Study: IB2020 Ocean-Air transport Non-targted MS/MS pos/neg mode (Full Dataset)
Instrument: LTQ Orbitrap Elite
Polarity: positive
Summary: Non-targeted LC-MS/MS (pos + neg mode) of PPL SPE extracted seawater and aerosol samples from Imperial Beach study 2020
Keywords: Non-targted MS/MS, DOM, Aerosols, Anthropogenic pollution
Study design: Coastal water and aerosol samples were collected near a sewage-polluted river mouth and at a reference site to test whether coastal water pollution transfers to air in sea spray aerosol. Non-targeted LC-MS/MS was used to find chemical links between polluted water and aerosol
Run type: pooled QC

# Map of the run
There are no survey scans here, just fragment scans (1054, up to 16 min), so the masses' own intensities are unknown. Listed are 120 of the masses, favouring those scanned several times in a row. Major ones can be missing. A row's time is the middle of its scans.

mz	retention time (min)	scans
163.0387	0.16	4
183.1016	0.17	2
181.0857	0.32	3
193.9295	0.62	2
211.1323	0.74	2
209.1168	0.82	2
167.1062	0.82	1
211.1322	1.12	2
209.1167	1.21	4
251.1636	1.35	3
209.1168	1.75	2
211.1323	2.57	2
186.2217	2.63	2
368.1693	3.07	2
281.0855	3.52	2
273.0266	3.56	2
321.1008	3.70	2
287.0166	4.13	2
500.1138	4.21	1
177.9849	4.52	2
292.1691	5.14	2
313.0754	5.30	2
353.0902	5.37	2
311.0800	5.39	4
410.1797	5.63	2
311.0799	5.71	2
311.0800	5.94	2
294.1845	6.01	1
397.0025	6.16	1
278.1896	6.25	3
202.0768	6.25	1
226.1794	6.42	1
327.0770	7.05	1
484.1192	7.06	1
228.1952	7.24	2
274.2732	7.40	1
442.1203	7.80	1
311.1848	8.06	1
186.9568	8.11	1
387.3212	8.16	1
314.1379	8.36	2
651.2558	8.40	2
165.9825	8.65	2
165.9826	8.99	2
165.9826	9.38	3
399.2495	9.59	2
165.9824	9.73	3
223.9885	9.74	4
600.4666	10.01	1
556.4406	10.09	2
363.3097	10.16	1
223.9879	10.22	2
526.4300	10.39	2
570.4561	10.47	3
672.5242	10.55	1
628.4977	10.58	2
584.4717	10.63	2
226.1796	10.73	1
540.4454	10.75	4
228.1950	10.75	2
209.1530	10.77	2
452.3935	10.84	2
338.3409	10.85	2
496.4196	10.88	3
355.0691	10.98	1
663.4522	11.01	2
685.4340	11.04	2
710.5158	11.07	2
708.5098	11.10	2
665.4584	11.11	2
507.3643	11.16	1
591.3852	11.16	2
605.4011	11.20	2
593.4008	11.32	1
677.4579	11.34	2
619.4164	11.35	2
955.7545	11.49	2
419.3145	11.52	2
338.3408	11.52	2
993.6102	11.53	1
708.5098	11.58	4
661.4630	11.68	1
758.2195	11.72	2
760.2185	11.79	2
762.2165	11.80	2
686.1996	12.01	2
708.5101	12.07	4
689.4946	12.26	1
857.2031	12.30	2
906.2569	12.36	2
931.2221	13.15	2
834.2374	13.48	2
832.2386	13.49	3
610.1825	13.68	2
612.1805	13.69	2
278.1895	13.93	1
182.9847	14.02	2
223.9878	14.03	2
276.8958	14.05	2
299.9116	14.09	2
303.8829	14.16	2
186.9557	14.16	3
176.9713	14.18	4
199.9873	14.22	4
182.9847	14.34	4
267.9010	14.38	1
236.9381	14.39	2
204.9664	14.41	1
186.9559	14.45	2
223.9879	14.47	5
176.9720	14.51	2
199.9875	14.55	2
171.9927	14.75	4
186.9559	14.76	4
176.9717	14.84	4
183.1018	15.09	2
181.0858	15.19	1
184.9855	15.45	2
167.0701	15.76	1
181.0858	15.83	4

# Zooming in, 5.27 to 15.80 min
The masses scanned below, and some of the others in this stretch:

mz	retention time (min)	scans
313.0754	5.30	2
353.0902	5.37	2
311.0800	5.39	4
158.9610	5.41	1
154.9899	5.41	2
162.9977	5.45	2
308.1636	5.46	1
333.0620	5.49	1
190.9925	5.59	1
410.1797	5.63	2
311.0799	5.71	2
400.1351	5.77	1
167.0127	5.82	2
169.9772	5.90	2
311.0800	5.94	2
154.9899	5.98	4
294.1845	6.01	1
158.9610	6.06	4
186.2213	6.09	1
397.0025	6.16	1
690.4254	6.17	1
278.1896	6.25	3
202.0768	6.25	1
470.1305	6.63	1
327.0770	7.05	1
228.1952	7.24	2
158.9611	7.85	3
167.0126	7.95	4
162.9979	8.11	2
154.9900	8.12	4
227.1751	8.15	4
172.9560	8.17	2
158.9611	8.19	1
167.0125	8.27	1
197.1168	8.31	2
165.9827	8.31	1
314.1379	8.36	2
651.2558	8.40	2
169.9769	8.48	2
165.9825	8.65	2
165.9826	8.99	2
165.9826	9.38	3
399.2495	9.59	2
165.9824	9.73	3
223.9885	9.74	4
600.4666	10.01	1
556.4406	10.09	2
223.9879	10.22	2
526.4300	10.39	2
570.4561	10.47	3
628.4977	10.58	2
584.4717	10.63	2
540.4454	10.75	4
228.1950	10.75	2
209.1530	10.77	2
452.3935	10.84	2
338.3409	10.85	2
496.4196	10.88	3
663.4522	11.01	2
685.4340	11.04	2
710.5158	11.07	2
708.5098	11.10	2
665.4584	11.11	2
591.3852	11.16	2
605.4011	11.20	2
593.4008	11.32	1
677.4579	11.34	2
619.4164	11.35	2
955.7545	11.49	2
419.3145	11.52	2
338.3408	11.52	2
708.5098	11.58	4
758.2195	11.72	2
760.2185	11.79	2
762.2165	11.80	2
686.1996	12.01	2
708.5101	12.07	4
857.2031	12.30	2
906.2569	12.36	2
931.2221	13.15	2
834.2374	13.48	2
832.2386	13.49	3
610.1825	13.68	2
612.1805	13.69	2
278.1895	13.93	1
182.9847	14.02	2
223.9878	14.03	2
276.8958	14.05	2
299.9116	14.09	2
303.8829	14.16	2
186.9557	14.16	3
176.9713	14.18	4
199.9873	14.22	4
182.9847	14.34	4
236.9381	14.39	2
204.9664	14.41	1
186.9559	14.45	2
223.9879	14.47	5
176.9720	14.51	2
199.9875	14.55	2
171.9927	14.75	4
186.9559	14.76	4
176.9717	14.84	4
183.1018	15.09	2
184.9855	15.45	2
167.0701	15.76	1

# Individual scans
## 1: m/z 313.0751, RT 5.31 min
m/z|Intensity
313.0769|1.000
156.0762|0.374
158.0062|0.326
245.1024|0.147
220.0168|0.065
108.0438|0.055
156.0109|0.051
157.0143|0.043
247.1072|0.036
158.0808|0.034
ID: Tentative formulas, best first: C15H13N4O2S+ 0.59. If right, neutral C15H12N4O2S, [M+H]+. If C15H13N4O2S+: fragment formulas: 220.0168 C9H6N3O2S+, 156.0109 C6H6NO2S+, 108.0438 C6H6NO+. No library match.

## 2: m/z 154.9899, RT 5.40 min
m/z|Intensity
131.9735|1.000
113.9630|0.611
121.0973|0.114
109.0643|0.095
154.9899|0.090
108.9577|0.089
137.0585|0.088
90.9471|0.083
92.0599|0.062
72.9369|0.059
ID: Likely inorganic or metal-containing ion.

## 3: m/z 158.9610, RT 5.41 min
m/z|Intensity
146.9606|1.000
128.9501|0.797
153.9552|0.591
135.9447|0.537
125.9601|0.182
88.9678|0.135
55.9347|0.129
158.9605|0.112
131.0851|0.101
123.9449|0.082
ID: Likely inorganic or metal-containing ion.

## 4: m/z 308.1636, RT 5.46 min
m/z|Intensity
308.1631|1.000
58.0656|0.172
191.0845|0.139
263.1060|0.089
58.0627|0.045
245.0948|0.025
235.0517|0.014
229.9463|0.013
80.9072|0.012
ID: Ion formula C20H22NO2+; adduct and structure open.
Assigned peaks: 308.1631 C20H22NO2+ (precursor) | 263.1060 C18H15O2+ | 245.0948 C18H13O+ | 191.0845 C15H11+ | 58.0656 C3H8N+

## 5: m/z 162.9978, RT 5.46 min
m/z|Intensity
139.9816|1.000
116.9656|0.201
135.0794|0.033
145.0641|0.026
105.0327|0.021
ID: Likely inorganic or metal-containing ion.

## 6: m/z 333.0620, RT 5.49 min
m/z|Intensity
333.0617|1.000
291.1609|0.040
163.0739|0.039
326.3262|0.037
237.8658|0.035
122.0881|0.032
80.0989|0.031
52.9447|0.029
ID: Ion formula C12H14N4NaO4S+; adduct and structure open. Another ion of the same compound would help confirm this.

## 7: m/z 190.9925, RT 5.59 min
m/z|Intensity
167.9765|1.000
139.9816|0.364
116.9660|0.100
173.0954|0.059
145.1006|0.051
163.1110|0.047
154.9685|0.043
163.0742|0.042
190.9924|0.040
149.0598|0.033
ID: Likely inorganic or metal-containing ion.

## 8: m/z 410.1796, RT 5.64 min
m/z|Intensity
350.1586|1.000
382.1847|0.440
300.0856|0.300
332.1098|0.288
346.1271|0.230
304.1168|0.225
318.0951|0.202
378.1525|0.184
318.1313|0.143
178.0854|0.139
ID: Likely formula C20H27NO8 ([M+H]+, ion C20H28NO8+).
Assigned peaks: 382.1847 C19H28NO7+ | 378.1525 C19H24NO7+ | 350.1586 C18H24NO6+ | 346.1271 C18H20NO6+ | 332.1098 C17H18NO6+ | 318.1313 C17H20NO5+ | 304.1168 C16H18NO5+ | 178.0854 C10H12NO2+

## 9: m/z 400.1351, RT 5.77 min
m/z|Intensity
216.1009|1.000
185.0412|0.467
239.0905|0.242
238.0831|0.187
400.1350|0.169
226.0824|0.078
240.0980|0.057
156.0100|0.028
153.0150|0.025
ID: Likely formula C19H23NO7 ([M+Na]+, ion C19H23NNaO7+).
Assigned peaks: 400.1350 C19H23NNaO7+ (precursor) | 240.0980 C13H15NNaO2+ | 239.0905 C12H15O5+ | 238.0831 C13H13NNaO2+ | 226.0824 C12H13NNaO2+ | 216.1009 C13H14NO2+ | 185.0412 C6H10NaO5+

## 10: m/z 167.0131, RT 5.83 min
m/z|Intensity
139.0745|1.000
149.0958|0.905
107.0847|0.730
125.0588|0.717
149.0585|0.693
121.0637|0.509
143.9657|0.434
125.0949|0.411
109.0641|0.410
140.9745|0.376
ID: Likely inorganic or metal-containing ion. A better scan would help confirm this.

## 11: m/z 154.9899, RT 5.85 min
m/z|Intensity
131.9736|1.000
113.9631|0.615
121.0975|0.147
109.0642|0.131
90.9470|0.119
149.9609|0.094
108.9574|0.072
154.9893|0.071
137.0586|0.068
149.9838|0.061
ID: Reads as iron adduct ion (FeC4H7N2O+).

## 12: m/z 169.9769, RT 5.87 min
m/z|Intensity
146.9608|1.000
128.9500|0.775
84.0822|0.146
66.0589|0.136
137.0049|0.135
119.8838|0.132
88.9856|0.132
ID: Likely inorganic or metal-containing ion. A better scan would help confirm this.

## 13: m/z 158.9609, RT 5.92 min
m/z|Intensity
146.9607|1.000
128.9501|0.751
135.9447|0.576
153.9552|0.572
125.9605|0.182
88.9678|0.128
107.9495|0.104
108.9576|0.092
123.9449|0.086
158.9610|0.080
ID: Likely inorganic or metal-containing ion.

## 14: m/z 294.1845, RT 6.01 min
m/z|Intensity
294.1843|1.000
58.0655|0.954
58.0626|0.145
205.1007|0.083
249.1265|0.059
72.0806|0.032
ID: Ion formula C20H24NO+; adduct and structure open.
Assigned peaks: 294.1843 C20H24NO+ (precursor) | 249.1265 C18H17O+ | 205.1007 C16H13+ | 58.0655 C3H8N+

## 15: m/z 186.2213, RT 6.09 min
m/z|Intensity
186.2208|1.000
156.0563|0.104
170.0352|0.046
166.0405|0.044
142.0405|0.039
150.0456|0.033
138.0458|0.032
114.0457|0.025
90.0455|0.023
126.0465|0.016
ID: Best ion formula, uncertain: C12H28N+. This spectrum alone may not be enough to confirm it.

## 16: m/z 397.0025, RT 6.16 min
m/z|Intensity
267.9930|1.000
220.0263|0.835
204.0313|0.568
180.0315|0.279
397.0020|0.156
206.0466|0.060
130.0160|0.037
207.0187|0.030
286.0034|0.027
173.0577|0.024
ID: Likely formula C14H10Cl2N6O2S ([M+H]+, ion C14H11Cl2N6O2S+). Class: Benzene and substituted derivatives.
Assigned peaks: 397.0020 C14H11Cl2N6O2S+ (precursor) | 180.0315 C8H7ClN3+

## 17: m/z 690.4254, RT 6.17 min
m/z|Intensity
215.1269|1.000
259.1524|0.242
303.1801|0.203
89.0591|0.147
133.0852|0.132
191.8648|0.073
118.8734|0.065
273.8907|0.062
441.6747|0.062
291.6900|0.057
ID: Likely formula C31H60O15 ([M+NH4]+, ion C31H64NO15+). A better scan would help confirm this.
Ranked candidates for C31H60O15 [M+NH4]+: O=C(O)CCCCCCCC(=O)OCCOCCOCCOCCOCCOCCOCCOCCOCCOCCOCCO (in silico), p=0.16 | other, p=0.84
Assigned peaks: 303.1801 C15H27O6+ | 259.1524 C13H23O5+ | 215.1269 C11H19O4+ | 133.0852 C6H13O3+ | 89.0591 C4H9O2+

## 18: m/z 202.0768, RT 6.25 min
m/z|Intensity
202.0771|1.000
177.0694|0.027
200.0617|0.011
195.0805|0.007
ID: Reads as calcium adduct ion (CaC10H14N2+).

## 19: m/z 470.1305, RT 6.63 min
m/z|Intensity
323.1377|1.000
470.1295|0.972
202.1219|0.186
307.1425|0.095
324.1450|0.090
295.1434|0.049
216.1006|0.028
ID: Formula: undetermined. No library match.

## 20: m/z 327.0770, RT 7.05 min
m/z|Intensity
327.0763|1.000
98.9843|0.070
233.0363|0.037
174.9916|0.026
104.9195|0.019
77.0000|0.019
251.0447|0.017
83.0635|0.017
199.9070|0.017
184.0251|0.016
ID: Best ion formula, uncertain: C15H16N2NaO3S+.
Assigned peaks: 327.0763 C15H16N2NaO3S+ (precursor) | 251.0447 C9H12N2NaO3S+ | 174.9916 C6H4N2NaOS+ | 77.0000 C3H2NaO+

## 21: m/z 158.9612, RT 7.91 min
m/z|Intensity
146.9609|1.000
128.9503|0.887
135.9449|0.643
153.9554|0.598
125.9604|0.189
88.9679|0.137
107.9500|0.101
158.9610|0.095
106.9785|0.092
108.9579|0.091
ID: Likely inorganic or metal-containing ion.

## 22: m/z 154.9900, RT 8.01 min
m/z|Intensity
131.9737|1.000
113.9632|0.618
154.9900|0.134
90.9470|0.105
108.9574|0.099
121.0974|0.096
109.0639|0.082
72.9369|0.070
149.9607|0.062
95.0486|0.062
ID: Likely inorganic or metal-containing ion.

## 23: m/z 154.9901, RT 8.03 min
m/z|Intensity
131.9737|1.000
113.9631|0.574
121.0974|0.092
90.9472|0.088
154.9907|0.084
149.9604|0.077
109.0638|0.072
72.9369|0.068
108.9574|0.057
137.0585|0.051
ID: Likely inorganic or metal-containing ion.

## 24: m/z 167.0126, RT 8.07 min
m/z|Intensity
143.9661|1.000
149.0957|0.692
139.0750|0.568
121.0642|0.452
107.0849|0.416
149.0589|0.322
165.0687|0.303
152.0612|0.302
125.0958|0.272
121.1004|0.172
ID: Likely inorganic or metal-containing ion. A better scan would help confirm this.

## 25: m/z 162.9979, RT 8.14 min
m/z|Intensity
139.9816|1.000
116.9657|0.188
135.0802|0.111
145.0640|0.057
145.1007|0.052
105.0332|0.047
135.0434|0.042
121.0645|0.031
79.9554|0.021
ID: Likely inorganic or metal-containing ion.

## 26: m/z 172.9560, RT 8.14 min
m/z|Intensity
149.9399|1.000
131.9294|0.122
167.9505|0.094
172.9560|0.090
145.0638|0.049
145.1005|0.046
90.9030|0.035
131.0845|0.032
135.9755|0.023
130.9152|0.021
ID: Likely inorganic or metal-containing ion.

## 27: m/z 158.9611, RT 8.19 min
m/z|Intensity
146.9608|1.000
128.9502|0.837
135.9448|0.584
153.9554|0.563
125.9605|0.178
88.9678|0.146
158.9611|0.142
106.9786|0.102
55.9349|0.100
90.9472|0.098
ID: Likely inorganic or metal-containing ion.

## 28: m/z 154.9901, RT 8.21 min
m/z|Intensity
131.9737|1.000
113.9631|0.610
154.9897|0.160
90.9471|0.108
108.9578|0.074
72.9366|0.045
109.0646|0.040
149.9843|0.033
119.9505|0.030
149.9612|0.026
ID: Likely inorganic or metal-containing ion.

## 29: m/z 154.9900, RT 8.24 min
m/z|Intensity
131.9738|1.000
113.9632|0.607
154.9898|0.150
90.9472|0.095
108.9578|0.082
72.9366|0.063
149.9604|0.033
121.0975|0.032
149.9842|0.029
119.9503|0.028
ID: Likely inorganic or metal-containing ion.

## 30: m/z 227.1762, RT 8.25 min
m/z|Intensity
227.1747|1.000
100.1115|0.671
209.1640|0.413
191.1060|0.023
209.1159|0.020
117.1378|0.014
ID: Tentatively 1,8-diazacyclotetradecane-2,7-dione, O=C1CCCCC(=O)NCCCCCCN1 (C12H22N2O2, [M+H]+).
Ranked candidates for C12H22N2O2 [M+H]+: 1,8-diazacyclotetradecane-2,7-dione, O=C1CCCCC(=O)NCCCCCCN1, p=0.63 | other, p=0.37
Assigned peaks: 227.1747 C12H23N2O2+ (precursor) | 209.1640 C12H21N2O+ | 100.1115 C6H14N+

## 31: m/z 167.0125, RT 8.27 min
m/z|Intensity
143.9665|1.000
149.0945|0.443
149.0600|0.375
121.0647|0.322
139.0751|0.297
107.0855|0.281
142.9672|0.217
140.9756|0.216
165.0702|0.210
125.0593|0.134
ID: Likely inorganic or metal-containing ion. A better scan would help confirm this.

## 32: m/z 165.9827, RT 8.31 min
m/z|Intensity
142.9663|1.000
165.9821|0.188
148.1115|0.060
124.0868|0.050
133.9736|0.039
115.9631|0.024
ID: Likely inorganic or metal-containing ion. A better scan would help confirm this.

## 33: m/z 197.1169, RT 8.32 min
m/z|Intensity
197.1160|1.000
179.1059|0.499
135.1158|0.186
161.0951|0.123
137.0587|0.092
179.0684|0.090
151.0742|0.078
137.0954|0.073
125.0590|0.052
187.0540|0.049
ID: [M+H]+ of C11H16O3; probably Loliolide, CC1(C)CC(O)CC2(C)OC(=O)C=C12 or a near isomer. Class: Benzofurans.
Ranked candidates for C11H16O3 [M+H]+: Loliolide, CC1(C)CC(O)CC2(C)OC(=O)C=C12, p=0.41 | other, p=0.59
Assigned peaks: 197.1160 C11H17O3+ (precursor) | 179.1059 C11H15O2+ | 161.0951 C11H13O+ | 151.0742 C9H11O2+ | 137.0954 C9H13O+ | 137.0587 C8H9O2+ | 135.1158 C10H15+ | 125.0590 C7H9O2+

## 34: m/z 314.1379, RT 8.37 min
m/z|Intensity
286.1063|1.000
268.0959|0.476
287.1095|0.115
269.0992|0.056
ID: [M+H]+ of C18H19NO4, probably Coumarin 314, CCOC(=O)c1cc2cc3c4c(c2oc1=O)CCCN4CCC3. Class: Coumarins and derivatives.
Ranked candidates for C18H19NO4 [M+H]+: Coumarin 314, CCOC(=O)c1cc2cc3c4c(c2oc1=O)CCCN4CCC3, p=0.86 | other, p=0.14
Assigned peaks: 286.1063 C16H16NO4+ | 268.0959 C16H14NO3+

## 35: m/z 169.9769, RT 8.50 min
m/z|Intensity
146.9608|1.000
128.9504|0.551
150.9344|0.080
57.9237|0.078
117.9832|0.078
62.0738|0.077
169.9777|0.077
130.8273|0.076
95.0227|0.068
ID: Likely inorganic or metal-containing ion. A better scan would help confirm this.

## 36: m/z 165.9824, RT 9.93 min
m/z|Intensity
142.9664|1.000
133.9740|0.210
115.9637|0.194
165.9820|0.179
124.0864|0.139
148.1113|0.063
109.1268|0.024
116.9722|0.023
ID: Likely inorganic or metal-containing ion.

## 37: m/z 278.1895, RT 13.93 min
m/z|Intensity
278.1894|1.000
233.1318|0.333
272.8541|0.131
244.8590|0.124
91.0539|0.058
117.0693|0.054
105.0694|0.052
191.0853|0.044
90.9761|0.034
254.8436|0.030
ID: Ion formula C20H24N+; adduct and structure open. Class: Dibenzocycloheptenes.
Assigned peaks: 278.1894 C20H24N+ (precursor) | 233.1318 C18H17+ | 191.0853 C15H11+ | 117.0693 C9H9+ | 105.0694 C8H9+ | 91.0539 C7H7+

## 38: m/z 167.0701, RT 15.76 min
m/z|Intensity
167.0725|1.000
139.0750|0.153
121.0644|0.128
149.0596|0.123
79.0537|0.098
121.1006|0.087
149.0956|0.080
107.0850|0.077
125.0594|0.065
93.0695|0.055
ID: Mass differences fit H2O to 149.0596, CO to 139.0750, C2H2O to 125.0594, CH2O2 to 121.0644. Low-mass fragments fit 107.0850 C8H11+, 93.0695 C7H9+, 79.0537 C6H7+. Formula: undetermined. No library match.

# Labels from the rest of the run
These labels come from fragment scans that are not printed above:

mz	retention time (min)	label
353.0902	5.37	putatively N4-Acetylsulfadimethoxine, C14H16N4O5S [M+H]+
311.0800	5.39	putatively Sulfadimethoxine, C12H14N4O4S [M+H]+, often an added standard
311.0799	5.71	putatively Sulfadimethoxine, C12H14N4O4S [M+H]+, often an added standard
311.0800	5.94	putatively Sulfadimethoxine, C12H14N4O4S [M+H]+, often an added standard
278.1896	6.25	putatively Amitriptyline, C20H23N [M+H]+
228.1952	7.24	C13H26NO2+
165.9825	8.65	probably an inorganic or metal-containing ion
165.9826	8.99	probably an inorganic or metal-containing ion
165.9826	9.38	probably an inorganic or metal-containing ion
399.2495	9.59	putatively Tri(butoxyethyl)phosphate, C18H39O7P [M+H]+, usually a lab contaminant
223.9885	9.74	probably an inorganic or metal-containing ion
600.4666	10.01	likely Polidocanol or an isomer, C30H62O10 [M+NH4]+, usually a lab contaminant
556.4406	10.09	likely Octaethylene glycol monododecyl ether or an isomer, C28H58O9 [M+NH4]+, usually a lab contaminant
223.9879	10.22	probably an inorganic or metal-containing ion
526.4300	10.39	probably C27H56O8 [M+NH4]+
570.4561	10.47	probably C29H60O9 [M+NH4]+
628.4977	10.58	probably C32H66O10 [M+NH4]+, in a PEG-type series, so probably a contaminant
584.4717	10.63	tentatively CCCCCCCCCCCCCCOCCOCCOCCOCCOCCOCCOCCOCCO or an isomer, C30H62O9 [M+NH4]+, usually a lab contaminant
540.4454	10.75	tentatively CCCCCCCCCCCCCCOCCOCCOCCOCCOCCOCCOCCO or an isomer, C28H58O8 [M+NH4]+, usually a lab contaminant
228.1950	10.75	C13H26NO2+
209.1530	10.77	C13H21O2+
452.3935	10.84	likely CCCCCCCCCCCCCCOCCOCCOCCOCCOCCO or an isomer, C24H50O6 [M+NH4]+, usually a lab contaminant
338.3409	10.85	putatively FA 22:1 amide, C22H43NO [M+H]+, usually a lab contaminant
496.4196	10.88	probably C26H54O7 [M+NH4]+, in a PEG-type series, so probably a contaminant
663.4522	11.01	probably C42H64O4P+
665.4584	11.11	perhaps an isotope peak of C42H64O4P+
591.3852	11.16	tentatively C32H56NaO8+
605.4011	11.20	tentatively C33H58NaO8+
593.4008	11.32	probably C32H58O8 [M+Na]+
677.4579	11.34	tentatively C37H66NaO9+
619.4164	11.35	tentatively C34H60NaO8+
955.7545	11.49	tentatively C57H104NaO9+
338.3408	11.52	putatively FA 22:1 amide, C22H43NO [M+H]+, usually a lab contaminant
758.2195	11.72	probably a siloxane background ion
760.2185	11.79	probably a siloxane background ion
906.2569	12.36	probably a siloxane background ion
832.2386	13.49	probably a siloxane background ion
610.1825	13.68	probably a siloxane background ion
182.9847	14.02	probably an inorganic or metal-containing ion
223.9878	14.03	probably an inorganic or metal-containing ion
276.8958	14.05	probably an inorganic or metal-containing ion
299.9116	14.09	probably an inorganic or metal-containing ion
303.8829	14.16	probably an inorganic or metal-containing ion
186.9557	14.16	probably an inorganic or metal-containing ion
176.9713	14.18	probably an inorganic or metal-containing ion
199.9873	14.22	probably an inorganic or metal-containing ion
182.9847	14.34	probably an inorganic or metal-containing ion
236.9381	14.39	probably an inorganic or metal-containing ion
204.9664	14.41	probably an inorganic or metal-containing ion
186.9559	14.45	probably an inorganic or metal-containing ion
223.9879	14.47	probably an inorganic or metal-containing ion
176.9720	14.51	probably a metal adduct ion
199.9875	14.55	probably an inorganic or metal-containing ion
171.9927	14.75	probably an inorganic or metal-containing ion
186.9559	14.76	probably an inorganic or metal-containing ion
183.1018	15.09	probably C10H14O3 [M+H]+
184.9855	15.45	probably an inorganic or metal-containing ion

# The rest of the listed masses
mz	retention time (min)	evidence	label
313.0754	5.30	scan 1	unknown
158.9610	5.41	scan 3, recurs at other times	probably an inorganic or metal-containing ion (perhaps background, or a peak's tail)
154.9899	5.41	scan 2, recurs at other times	probably an inorganic or metal-containing ion (perhaps background, or a peak's tail)
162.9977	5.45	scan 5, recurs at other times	probably an inorganic or metal-containing ion (perhaps background, or a peak's tail)
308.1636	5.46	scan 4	C20H22NO2+
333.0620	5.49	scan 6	probably C12H14N4NaO4S+
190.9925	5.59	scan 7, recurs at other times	probably an inorganic or metal-containing ion (perhaps background, or a peak's tail)
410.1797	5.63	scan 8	probably C20H27NO8 [M+H]+
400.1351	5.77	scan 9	probably C19H23NO7 [M+Na]+
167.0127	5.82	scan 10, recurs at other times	probably an inorganic or metal-containing ion (perhaps background, or a peak's tail)
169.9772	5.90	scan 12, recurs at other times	probably an inorganic or metal-containing ion (perhaps background, or a peak's tail)
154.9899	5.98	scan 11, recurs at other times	probably an iron adduct ion (perhaps background, or a peak's tail)
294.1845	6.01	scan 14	C20H24NO+
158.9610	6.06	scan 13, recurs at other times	probably an inorganic or metal-containing ion (perhaps background, or a peak's tail)
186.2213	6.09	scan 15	tentatively C12H28N+
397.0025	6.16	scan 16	probably C14H10Cl2N6O2S [M+H]+
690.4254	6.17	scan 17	probably C31H60O15 [M+NH4]+
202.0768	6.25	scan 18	probably a calcium adduct ion
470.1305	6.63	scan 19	unknown
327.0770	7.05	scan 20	tentatively C15H16N2NaO3S+
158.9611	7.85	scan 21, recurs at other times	probably an inorganic or metal-containing ion (perhaps background, or a peak's tail)
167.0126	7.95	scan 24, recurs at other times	probably an inorganic or metal-containing ion (perhaps background, or a peak's tail)
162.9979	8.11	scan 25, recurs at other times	probably an inorganic or metal-containing ion (perhaps background, or a peak's tail)
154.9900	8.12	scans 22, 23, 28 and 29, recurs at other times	probably an inorganic or metal-containing ion (perhaps background, or a peak's tail)
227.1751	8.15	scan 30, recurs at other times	tentatively 1,8-diazacyclotetradecane-2,7-dione, C12H22N2O2 [M+H]+, usually a lab contaminant (perhaps background, or a peak's tail)
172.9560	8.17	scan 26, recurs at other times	probably an inorganic or metal-containing ion (perhaps background, or a peak's tail)
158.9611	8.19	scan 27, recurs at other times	probably an inorganic or metal-containing ion (perhaps background, or a peak's tail)
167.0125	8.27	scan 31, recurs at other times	probably an inorganic or metal-containing ion (perhaps background, or a peak's tail)
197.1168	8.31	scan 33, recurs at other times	likely Loliolide or an isomer, C11H16O3 [M+H]+ (perhaps background, or a peak's tail)
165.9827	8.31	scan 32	probably an inorganic or metal-containing ion
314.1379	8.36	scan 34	likely Coumarin 314, C18H19NO4 [M+H]+, usually a lab contaminant
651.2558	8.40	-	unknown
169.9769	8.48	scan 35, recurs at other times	probably an inorganic or metal-containing ion (perhaps background, or a peak's tail)
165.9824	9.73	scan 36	probably an inorganic or metal-containing ion
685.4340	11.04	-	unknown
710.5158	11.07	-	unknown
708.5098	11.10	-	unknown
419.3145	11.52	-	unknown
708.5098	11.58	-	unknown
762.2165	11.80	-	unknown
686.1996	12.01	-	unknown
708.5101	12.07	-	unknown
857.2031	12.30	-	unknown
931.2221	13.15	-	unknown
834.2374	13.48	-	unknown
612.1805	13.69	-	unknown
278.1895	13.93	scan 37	C20H24N+
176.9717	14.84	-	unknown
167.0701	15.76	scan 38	unknown